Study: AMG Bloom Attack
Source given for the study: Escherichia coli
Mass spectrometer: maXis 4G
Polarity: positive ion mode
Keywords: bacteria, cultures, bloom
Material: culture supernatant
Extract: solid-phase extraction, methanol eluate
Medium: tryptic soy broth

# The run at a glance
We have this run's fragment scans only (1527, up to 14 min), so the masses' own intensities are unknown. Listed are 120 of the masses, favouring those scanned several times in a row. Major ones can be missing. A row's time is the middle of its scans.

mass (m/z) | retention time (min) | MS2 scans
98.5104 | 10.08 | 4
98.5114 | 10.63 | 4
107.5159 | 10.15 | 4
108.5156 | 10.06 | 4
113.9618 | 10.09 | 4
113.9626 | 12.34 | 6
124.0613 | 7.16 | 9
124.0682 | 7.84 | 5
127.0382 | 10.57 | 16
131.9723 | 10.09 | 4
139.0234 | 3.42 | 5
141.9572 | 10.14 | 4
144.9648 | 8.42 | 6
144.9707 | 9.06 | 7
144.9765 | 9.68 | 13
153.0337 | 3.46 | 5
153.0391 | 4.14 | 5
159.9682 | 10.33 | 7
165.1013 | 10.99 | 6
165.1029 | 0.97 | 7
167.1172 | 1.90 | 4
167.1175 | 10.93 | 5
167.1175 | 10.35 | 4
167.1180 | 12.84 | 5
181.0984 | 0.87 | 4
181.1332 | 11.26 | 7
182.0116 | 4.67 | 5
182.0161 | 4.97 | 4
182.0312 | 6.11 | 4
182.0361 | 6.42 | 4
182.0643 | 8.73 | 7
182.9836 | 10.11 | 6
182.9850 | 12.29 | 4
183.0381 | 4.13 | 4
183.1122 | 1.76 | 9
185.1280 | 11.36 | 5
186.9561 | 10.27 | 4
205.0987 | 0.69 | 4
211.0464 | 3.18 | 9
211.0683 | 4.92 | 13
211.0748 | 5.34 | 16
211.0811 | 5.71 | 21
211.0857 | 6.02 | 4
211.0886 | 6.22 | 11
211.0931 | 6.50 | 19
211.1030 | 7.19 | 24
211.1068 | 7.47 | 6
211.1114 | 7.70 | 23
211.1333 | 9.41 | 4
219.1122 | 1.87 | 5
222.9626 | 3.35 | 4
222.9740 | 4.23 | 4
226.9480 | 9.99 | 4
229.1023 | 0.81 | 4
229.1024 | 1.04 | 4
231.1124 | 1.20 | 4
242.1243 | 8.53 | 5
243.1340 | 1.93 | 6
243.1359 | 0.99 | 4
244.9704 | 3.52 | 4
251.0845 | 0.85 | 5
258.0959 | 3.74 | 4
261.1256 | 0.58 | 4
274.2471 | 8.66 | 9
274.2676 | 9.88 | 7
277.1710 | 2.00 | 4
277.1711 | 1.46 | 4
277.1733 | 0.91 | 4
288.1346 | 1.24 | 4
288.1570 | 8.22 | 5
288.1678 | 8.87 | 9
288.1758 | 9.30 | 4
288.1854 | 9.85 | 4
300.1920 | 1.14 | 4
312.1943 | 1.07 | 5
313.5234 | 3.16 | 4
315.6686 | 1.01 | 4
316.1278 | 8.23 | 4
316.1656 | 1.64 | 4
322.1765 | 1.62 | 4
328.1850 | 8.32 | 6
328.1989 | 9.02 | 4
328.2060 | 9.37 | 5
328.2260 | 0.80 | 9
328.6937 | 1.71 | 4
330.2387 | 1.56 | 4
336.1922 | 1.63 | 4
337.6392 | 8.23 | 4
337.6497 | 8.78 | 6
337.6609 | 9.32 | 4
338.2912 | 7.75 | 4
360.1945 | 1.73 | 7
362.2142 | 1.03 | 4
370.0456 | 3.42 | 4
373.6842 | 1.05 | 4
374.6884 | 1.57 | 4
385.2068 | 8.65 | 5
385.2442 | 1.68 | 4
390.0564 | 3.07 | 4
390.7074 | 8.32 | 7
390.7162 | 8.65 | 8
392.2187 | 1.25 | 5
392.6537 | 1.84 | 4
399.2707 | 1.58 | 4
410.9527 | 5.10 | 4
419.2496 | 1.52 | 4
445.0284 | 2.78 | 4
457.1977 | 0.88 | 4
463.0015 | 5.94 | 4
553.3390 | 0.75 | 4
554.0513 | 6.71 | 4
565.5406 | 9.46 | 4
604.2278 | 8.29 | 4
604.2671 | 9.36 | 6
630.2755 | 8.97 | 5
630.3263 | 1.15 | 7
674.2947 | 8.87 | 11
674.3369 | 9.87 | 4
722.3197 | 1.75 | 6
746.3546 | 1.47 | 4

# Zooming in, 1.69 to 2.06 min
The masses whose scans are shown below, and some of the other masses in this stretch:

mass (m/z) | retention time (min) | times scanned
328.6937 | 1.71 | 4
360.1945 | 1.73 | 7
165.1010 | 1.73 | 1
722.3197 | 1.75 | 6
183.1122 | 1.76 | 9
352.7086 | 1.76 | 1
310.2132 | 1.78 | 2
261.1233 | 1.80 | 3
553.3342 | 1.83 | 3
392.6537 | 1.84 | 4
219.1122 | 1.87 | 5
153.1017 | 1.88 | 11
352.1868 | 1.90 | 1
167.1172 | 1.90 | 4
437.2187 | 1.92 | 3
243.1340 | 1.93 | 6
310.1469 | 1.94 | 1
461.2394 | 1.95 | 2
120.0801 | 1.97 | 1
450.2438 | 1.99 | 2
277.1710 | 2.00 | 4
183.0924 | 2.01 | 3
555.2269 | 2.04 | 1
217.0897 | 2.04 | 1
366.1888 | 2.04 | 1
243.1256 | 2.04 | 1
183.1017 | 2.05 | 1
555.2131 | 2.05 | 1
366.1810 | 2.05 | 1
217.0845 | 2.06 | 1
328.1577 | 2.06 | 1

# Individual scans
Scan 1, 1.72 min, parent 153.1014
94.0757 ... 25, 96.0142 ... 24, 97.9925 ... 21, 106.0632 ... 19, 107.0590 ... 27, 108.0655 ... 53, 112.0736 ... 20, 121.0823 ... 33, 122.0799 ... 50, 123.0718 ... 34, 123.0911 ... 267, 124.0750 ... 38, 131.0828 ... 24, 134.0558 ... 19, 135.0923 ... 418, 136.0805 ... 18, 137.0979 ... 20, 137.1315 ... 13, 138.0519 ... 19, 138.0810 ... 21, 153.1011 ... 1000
C8H13N2O+; most likely C8H12N2O as [M+H]+. No structure assigned. A better scan would help confirm this.
Fragment ions: 106.0632 C7H8N+ loss of CH5NO; 107.0590 C6H7N2+ loss of C2H6O; 123.0911 C7H11N2+ loss of CH2O; 124.0750 C7H10NO+ loss of CH3N; 135.0923 C8H11N2+ loss of H2O; 153.1011 C8H13N2O+ (precursor)

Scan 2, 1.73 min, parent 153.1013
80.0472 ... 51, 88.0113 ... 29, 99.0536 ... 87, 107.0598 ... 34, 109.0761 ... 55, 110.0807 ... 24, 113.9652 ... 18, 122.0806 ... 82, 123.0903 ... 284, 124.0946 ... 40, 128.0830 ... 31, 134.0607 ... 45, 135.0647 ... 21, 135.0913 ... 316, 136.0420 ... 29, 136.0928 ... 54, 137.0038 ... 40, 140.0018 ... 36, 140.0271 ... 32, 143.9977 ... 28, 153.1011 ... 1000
C8H13N2O+; most likely C8H12N2O as [M+H]+. No structure assigned. A better scan would help confirm this.
Fragment ions: 99.0536 C4H7N2O+ loss of C4H6; 107.0598 C6H7N2+ loss of C2H6O; 109.0761 C6H9N2+ loss of C2H4O; 123.0903 C7H11N2+ loss of CH2O; 135.0913 C8H11N2+ loss of H2O; 153.1011 C8H13N2O+ (precursor)
Structure candidates for C8H12N2O [M+H]+, most likely first: CCc1cnc(CCO)cn1 (in silico) (4%); Cc1cnc(CCO)c(C)n1 (in silico) (4%); CCc1cncc(CCO)n1 (in silico) (4%); something else (88%)

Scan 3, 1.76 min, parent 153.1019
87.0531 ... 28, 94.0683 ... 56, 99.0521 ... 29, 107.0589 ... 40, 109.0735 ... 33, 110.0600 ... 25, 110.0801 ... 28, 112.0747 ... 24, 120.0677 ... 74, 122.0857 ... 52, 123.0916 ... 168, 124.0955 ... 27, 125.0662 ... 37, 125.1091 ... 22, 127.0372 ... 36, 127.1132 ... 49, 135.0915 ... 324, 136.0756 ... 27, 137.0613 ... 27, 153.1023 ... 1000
C8H13N2O+; most likely C8H12N2O as [M+H]+. No structure assigned. Likely class: Diazines. A better scan would help confirm this.
Fragment ions: 107.0589 C6H7N2+ loss of C2H6O; 110.0600 C6H8NO+ loss of C2H5N; 112.0747 C6H10NO+ loss of C2H3N; 123.0916 C7H11N2+ loss of CH2O; 135.0915 C8H11N2+ loss of H2O; 136.0756 C8H10NO+ loss of NH3; 153.1023 C8H13N2O+ (precursor)
Structure candidates for C8H12N2O [M+H]+, most likely first: 2-(3,6-dimethylpyrazin-2-yl)ethanol, Cc1cnc(C)c(CCO)n1 (18%); Cc1cnc(CCO)c(C)n1 (in silico) (5%); 2-(5,6-dimethylpyrazin-2-yl)ethanol, Cc1ncc(CCO)nc1C (3%); something else (74%)

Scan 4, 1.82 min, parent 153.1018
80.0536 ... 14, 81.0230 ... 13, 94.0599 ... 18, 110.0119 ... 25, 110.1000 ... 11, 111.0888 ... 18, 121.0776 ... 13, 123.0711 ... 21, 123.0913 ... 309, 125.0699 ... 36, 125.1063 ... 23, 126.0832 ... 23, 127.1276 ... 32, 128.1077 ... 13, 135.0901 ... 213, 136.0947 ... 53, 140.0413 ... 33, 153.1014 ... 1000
Ion formula C8H13N2O+; adduct and structure open. A better scan would help confirm this.
Fragment ions: 123.0913 C7H11N2+ loss of CH2O; 125.0699 C6H9N2O+ loss of C2H4; 125.1063 C7H13N2+ loss of CO; 135.0901 C8H11N2+ loss of H2O; 153.1014 C8H13N2O+ (precursor)

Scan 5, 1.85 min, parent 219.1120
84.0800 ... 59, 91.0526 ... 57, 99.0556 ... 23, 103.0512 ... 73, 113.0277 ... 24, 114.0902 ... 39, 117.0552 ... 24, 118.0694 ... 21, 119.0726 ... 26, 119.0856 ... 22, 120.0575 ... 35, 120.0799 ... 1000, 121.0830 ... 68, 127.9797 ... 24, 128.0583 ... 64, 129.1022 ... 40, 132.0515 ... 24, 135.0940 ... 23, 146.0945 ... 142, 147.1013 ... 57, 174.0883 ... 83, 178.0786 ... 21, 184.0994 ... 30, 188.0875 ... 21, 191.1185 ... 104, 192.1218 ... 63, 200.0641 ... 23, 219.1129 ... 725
C12H15N2O2+; most likely C12H14N2O2 as [M+H]+. No structure assigned. Likely class: Carboxylic acids and derivatives.
Fragment ions: 84.0800 C5H10N+ loss of C7H5NO2; 91.0526 C7H7+ loss of C5H8N2O2; 103.0512 C3H7N2O2+ loss of C9H8; 120.0799 C8H10N+ loss of C4H5NO2; 146.0945 C10H12N+ loss of C2H3NO2; 191.1185 C11H15N2O+ loss of CO; 219.1129 C12H15N2O2+ (precursor)
Structure candidates for C12H14N2O2 [M+H]+, most likely first: Cyclo(L-Phe-Ala), CC1NC(=O)C(Cc2ccccc2)NC1=O (52%); something else (48%)

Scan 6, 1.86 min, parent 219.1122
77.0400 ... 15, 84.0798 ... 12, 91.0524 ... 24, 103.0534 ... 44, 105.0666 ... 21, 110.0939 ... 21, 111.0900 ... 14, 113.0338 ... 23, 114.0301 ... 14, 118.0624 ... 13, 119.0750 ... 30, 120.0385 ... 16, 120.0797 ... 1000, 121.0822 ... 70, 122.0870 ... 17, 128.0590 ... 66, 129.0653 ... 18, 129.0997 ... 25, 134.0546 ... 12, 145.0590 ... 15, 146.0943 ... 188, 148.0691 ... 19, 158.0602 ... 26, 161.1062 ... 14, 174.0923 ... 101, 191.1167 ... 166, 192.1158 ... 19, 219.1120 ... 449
C12H15N2O2+; most likely C12H14N2O2 as [M+H]+. No structure assigned.
Fragment ions: 103.0534 C8H7+ loss of C4H8N2O2; 120.0797 C8H10N+ loss of C4H5NO2; 174.0923 C11H12NO+ loss of CH3NO; 191.1167 C11H15N2O+ loss of CO; 219.1120 C12H15N2O2+ (precursor)
Structure candidates for C12H14N2O2 [M+H]+, most likely first: Cyclo(L-Phe-Ala), CC1NC(=O)C(Cc2ccccc2)NC1=O (45%); something else (55%)

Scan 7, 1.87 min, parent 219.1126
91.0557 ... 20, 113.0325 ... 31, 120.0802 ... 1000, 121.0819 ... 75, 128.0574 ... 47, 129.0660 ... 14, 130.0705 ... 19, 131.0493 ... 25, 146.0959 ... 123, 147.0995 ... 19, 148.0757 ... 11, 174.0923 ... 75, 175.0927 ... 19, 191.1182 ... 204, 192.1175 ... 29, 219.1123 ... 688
Ion formula C12H15N2O2+; adduct and structure open. Likely class: Carboxylic acids and derivatives.
Fragment ions: 120.0802 C8H10N+ loss of C4H5NO2; 146.0959 C10H12N+ loss of C2H3NO2; 174.0923 C11H12NO+ loss of CH3NO; 191.1182 C11H15N2O+ loss of CO; 219.1123 C12H15N2O2+ (precursor)

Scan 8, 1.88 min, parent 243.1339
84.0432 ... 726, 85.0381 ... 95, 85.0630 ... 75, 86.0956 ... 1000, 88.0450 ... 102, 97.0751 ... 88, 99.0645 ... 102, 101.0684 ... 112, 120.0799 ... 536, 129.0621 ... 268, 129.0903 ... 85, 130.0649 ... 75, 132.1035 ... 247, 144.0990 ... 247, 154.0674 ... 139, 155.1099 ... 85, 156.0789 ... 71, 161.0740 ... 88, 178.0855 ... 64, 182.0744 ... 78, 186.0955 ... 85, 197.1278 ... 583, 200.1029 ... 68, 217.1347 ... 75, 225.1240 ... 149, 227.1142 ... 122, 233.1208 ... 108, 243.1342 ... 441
C11H19N2O4+; most likely C11H18N2O4 as [M+H]+. No structure assigned. Likely class: Carboxylic acids and derivatives.
Fragment ions: 84.0432 C4H6NO+ loss of C7H13NO3; 85.0381 C3H5N2O+ loss of C8H14O3; 85.0630 C5H9O+ loss of C6H10N2O3; 86.0956 C5H12N+ loss of C6H7NO4; 97.0751 C5H9N2+ loss of C6H10O4; 120.0799 C8H10N+ loss of C3H9NO4; 129.0903 C7H13O2+ loss of C4H6N2O2; 178.0855 C10H12NO2+; 197.1278 C10H17N2O2+ loss of CH2O2; 225.1240 C11H17N2O3+ loss of H2O; 243.1342 C11H19N2O4+ (precursor)
Structure candidates for C11H18N2O4 [M+H]+, most likely first: Pyroglutamylleucine, CC(C)CC(NC(=O)C1CCC(=O)N1)C(=O)O (15%); PyroglutamylIsoleucine, CCC(C)C(NC(=O)C1CCC(=O)N1)C(=O)O (6%); something else (79%)

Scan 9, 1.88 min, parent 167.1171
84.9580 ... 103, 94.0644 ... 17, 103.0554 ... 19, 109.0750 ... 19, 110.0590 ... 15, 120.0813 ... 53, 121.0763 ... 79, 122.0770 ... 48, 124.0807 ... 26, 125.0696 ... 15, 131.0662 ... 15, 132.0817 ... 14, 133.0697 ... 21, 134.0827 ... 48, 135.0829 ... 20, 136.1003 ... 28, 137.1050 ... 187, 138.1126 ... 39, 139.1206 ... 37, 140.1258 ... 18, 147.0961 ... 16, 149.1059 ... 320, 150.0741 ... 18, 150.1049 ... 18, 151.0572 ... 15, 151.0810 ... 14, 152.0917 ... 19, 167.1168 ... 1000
Ion formula probably C9H15N2O+.
Fragment ions: 94.0644 C6H8N+ loss of C3H7NO; 103.0554 C8H7+; 109.0750 C6H9N2+ loss of C3H6O; 110.0590 C6H8NO+ loss of C3H7N; 120.0813 C8H10N+ loss of CH5NO; 121.0763 C7H9N2+ loss of C2H6O; 125.0696 C6H9N2O+ loss of C3H6; 132.0817 C9H10N+ loss of H2O + NH3; 149.1059 C9H13N2+ loss of H2O; 167.1168 C9H15N2O+ (precursor)

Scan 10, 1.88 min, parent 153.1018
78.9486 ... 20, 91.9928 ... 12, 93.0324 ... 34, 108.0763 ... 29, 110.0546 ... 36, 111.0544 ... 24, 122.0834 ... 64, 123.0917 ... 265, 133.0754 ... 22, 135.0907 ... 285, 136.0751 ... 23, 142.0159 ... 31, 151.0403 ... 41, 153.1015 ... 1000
C8H13N2O+; most likely C8H12N2O as [M+H]+. No structure assigned. A better scan would help confirm this.
Fragment ions: 93.0324 C6H5O+ loss of C2H8N2; 111.0544 C5H7N2O+ loss of C3H6; 123.0917 C7H11N2+ loss of CH2O; 135.0907 C8H11N2+ loss of H2O; 136.0751 C8H10NO+ loss of NH3; 153.1015 C8H13N2O+ (precursor)

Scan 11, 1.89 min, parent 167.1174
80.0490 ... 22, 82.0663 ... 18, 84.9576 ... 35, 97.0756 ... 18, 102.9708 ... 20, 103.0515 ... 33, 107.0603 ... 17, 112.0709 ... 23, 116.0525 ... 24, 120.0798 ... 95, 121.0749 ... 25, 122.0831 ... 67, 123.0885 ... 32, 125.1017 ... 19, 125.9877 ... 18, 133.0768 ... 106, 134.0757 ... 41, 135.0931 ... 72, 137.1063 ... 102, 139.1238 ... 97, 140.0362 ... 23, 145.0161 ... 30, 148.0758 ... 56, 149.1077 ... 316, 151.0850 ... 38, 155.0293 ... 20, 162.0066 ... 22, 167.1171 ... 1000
C9H15N2O+; most likely C9H14N2O as [M+H]+. No structure assigned.
Fragment ions: 80.0490 C5H6N+ loss of C4H9NO; 82.0663 C5H8N+ loss of C4H7NO; 97.0756 C5H9N2+ loss of C4H6O; 107.0603 C6H7N2+ loss of C3H8O; 120.0798 C8H10N+ loss of CH5NO; 121.0749 C7H9N2+ loss of C2H6O; 133.0768 C8H9N2+; 137.1063 C8H13N2+ loss of CH2O; 139.1238 C8H15N2+ loss of CO; 149.1077 C9H13N2+ loss of H2O; 151.0850 C8H11N2O+ loss of CH4; 167.1171 C9H15N2O+ (precursor)

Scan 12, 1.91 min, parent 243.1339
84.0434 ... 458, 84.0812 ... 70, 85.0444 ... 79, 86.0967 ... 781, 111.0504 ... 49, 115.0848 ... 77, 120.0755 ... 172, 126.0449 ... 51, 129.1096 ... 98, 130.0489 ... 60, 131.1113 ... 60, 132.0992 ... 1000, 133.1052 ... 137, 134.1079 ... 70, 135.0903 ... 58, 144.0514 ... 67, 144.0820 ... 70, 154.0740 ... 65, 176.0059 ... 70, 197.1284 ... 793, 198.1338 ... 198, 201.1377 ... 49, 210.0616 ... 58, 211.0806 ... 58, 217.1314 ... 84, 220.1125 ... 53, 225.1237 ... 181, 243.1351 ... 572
Ion formula C11H19N2O4+; adduct and structure open. Likely class: Carboxylic acids and derivatives.
Fragment ions: 84.0434 C4H6NO+ loss of C7H13NO3; 84.0812 C5H10N+ loss of C6H9NO4; 86.0967 C5H12N+ loss of C6H7NO4; 115.0848 C5H11N2O+ loss of C6H8O3; 130.0489 C5H8NO3+ loss of C6H11NO; 135.0903 C8H11N2+ loss of C3H8O4; 144.0820 C10H10N+; 197.1284 C10H17N2O2+ loss of CH2O2; 225.1237 C11H17N2O3+ loss of H2O; 243.1351 C11H19N2O4+ (precursor)

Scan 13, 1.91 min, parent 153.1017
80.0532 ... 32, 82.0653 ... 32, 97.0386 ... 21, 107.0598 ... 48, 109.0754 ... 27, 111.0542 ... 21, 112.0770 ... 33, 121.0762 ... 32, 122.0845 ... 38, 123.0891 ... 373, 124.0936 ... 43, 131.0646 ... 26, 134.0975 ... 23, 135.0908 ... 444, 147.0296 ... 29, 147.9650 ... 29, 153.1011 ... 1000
C8H13N2O+; most likely C8H12N2O as [M+H]+. No structure assigned.
Fragment ions: 82.0653 C5H8N+ loss of C3H5NO; 97.0386 C4H5N2O+ loss of C4H8; 107.0598 C6H7N2+ loss of C2H6O; 109.0754 C6H9N2+ loss of C2H4O; 111.0542 C5H7N2O+ loss of C3H6; 112.0770 C6H10NO+ loss of C2H3N; 121.0762 C7H9N2+ loss of CH4O; 135.0908 C8H11N2+ loss of H2O; 153.1011 C8H13N2O+ (precursor)

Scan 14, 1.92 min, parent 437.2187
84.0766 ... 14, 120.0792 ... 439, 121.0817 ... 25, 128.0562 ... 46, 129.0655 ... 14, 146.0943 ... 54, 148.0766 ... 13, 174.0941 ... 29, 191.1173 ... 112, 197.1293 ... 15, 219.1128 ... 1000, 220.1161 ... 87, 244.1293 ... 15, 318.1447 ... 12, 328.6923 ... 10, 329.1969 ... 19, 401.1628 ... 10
Appears at about the same time as scan 5, and the two masses fit one molecule, C12H14N2O2, as [M+H]+ there and [2M+H]+ here. So this ion is probably C24H29N4O4+.
Fragment ions: 120.0792 C8H10N+; 191.1173 C11H15N2O+; 219.1128 C12H15N2O2+

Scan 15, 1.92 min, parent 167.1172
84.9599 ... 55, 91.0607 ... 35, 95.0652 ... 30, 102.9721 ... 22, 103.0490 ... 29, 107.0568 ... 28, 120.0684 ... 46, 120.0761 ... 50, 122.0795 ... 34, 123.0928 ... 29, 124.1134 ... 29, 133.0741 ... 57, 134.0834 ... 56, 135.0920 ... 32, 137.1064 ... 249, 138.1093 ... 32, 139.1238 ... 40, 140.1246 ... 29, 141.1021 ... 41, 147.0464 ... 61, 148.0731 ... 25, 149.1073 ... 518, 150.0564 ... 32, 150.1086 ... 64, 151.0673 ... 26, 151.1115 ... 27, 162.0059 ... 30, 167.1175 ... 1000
C9H15N2O+; most likely C9H14N2O as [M+H]+. No structure assigned.
Fragment ions: 123.0928 C7H11N2+ loss of C2H4O; 124.1134 C8H14N+ loss of HNCO; 133.0741 C8H9N2+; 135.0920 C8H11N2+ loss of CH4O; 137.1064 C8H13N2+ loss of CH2O; 139.1238 C8H15N2+ loss of CO; 141.1021 C7H13N2O+ loss of C2H2; 149.1073 C9H13N2+ loss of H2O; 167.1175 C9H15N2O+ (precursor)

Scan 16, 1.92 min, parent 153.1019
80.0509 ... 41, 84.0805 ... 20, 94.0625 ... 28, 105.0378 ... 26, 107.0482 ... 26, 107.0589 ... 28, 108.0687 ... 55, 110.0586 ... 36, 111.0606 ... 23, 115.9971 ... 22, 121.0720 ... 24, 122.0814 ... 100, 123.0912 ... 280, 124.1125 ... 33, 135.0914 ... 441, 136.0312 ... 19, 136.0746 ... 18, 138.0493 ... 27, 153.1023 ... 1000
C8H13N2O+; most likely C8H12N2O as [M+H]+. No structure assigned.
Fragment ions: 80.0509 C5H6N+ loss of C3H7NO; 84.0805 C5H10N+ loss of C3H3NO; 107.0482 C7H7O+ loss of CH6N2; 107.0589 C6H7N2+ loss of C2H6O; 110.0586 C6H8NO+ loss of C2H5N; 123.0912 C7H11N2+ loss of CH2O; 135.0914 C8H11N2+ loss of H2O; 136.0746 C8H10NO+ loss of NH3; 153.1023 C8H13N2O+ (precursor)

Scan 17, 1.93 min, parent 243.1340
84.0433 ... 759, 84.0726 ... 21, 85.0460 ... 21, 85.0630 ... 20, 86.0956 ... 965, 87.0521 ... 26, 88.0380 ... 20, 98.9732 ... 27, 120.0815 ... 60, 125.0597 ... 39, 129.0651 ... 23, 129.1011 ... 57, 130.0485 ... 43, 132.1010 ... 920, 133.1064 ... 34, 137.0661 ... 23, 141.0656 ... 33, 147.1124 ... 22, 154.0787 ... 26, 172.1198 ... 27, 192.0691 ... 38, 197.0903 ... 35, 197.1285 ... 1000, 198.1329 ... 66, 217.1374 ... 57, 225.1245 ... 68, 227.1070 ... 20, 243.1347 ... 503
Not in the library, but it fragments like Pyroglutamylvaline (CC(C)C(NC(=O)C1CCC(=O)N1)C(=O)O) offset by +14.0157 = +CH2. 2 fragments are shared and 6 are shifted. Likely C11H18N2O4, observed as [M+H]+. Suggests one more CH2 (methylated form or homolog). The formula is firmer than the structure.
Fragment ions: 84.0433 C4H6NO+ loss of C7H13NO3; 86.0956 C5H12N+ loss of C6H7NO4; 129.0651 C5H9N2O2+ loss of C6H10O2; 132.1010 C6H14NO2+ loss of C5H5NO2; 197.1285 C10H17N2O2+ loss of CH2O2; 225.1245 C11H17N2O3+ loss of H2O; 243.1347 C11H19N2O4+ (precursor)

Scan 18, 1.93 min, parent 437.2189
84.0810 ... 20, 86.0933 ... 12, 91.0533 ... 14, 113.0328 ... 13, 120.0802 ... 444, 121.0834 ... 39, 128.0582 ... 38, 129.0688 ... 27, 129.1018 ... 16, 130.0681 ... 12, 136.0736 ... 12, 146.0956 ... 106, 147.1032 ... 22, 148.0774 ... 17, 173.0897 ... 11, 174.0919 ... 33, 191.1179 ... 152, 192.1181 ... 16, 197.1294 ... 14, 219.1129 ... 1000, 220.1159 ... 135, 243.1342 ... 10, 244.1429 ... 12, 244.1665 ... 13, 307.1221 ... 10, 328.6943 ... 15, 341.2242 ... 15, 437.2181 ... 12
Elutes with scan 5, and together they fit one molecule, C12H14N2O2, as [M+H]+ there and [2M+H]+ here. That would make the ion C24H29N4O4+.
Fragment ions: 120.0802 C8H10N+; 146.0956 C10H12N+; 191.1179 C11H15N2O+; 219.1129 C12H15N2O2+; 437.2181 C24H29N4O4+ (precursor)

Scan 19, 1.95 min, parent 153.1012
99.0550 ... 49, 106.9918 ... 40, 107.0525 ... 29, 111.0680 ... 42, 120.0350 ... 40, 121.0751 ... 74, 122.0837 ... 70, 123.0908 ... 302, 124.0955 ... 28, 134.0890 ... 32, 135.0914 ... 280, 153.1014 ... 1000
C8H13N2O+; most likely C8H12N2O as [M+H]+. No structure assigned.
Fragment ions: 99.0550 C4H7N2O+ loss of C4H6; 121.0751 C7H9N2+ loss of CH4O; 123.0908 C7H11N2+ loss of CH2O; 135.0914 C8H11N2+ loss of H2O; 153.1014 C8H13N2O+ (precursor)

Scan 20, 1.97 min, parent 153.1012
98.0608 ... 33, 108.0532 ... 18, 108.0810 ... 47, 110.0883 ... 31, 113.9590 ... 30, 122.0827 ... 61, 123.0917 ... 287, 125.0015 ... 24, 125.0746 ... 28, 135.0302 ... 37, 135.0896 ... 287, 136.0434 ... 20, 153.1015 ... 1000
C8H13N2O+; most likely C8H12N2O as [M+H]+. No structure assigned. A better scan would help confirm this.
Fragment ions: 98.0608 C5H8NO+ loss of C3H5N; 108.0810 C7H10N+ loss of CH3NO; 123.0917 C7H11N2+ loss of CH2O; 153.1015 C8H13N2O+ (precursor)

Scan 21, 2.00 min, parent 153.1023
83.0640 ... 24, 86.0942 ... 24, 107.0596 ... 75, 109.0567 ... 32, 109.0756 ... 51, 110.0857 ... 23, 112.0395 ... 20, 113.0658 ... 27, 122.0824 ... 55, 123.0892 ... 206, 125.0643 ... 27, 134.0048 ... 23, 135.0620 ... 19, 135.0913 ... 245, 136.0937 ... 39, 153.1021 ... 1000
C8H13N2O+; most likely C8H12N2O as [M+H]+. No structure assigned. A better scan would help confirm this.
Fragment ions: 107.0596 C6H7N2+ loss of C2H6O; 109.0756 C6H9N2+ loss of C2H4O; 135.0913 C8H11N2+ loss of H2O; 153.1021 C8H13N2O+ (precursor)
Structure candidates for C8H12N2O [M+H]+, most likely first: CCc1cncc(CCO)n1 (in silico) (5%); CCc1cnc(CCO)cn1 (in silico) (4%); Cc1cnc(CCO)c(C)n1 (in silico) (3%); something else (88%)

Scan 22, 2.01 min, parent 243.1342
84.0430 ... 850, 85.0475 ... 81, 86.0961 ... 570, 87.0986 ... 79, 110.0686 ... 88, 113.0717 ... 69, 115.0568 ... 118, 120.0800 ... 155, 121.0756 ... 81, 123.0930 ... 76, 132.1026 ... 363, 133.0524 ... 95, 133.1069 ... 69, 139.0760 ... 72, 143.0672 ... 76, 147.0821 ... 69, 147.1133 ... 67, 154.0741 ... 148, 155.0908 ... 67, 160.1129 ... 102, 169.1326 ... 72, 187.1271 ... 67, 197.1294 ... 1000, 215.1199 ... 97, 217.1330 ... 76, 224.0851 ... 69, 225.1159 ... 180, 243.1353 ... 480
Ion formula C11H19N2O4+; adduct and structure open. Likely class: Carboxylic acids and derivatives.
Fragment ions: 84.0430 C4H6NO+ loss of C7H13NO3; 86.0961 C5H12N+ loss of C6H7NO4; 113.0717 C5H9N2O+ loss of C6H10O3; 120.0800 C8H10N+ loss of C3H9NO4; 121.0756 C7H9N2+ loss of C4H10O4; 123.0930 C7H11N2+ loss of C4H8O4; 132.1026 C6H14NO2+ loss of C5H5NO2; 139.0760 C8H11O2+ loss of C3H8N2O2; 147.1133 C6H15N2O2+ loss of C5H4O2; 169.1326 C9H17N2O+ loss of C2H2O3; 197.1294 C10H17N2O2+ loss of CH2O2; 243.1353 C11H19N2O4+ (precursor)

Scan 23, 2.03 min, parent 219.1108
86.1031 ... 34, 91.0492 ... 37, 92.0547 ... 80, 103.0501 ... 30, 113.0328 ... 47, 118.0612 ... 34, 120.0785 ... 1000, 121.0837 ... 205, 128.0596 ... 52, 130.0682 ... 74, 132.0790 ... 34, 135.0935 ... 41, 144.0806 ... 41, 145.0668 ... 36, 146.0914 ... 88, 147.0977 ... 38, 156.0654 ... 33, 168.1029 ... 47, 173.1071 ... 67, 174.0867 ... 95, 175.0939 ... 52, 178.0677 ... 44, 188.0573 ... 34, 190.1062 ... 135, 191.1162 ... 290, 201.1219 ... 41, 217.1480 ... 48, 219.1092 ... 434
Ion formula probably C12H15N2O2+. A better scan would help confirm this. Much of the strong signal is not assigned to this ion.

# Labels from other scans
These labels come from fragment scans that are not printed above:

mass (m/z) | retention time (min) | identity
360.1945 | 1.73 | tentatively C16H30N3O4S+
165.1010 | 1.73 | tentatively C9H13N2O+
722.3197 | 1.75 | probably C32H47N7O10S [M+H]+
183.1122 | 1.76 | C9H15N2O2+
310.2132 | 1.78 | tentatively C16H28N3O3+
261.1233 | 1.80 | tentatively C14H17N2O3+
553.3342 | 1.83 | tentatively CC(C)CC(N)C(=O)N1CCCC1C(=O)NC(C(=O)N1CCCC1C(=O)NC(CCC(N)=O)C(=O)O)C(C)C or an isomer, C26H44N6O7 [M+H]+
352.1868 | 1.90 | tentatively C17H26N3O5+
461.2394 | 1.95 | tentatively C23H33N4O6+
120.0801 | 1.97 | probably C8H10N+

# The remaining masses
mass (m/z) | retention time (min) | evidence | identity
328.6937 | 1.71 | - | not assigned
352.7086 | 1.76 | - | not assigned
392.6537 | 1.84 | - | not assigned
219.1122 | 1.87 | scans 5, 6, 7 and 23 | probably C12H14N2O2 [M+H]+
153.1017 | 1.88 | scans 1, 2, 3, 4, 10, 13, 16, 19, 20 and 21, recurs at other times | probably C8H12N2O [M+H]+ (perhaps background, or a peak's tail)
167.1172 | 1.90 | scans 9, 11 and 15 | probably C9H14N2O [M+H]+
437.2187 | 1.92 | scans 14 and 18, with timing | probably [2M+H]+ of the molecule that gives 219.1122 (C12H14N2O2)
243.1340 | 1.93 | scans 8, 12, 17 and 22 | probably C11H18N2O4 [M+H]+
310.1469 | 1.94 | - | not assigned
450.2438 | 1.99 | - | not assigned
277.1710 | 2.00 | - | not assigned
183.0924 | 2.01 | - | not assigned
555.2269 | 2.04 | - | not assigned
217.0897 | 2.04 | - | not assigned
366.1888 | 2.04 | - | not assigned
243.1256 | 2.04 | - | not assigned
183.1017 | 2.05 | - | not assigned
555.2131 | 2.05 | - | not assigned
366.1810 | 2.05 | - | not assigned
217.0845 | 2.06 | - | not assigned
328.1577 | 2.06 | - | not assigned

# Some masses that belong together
- At 1.87 min, 2 masses probably come from one molecule, C12H14N2O2: 219.1122 [M+H]+ and 437.2187 [2M+H]+.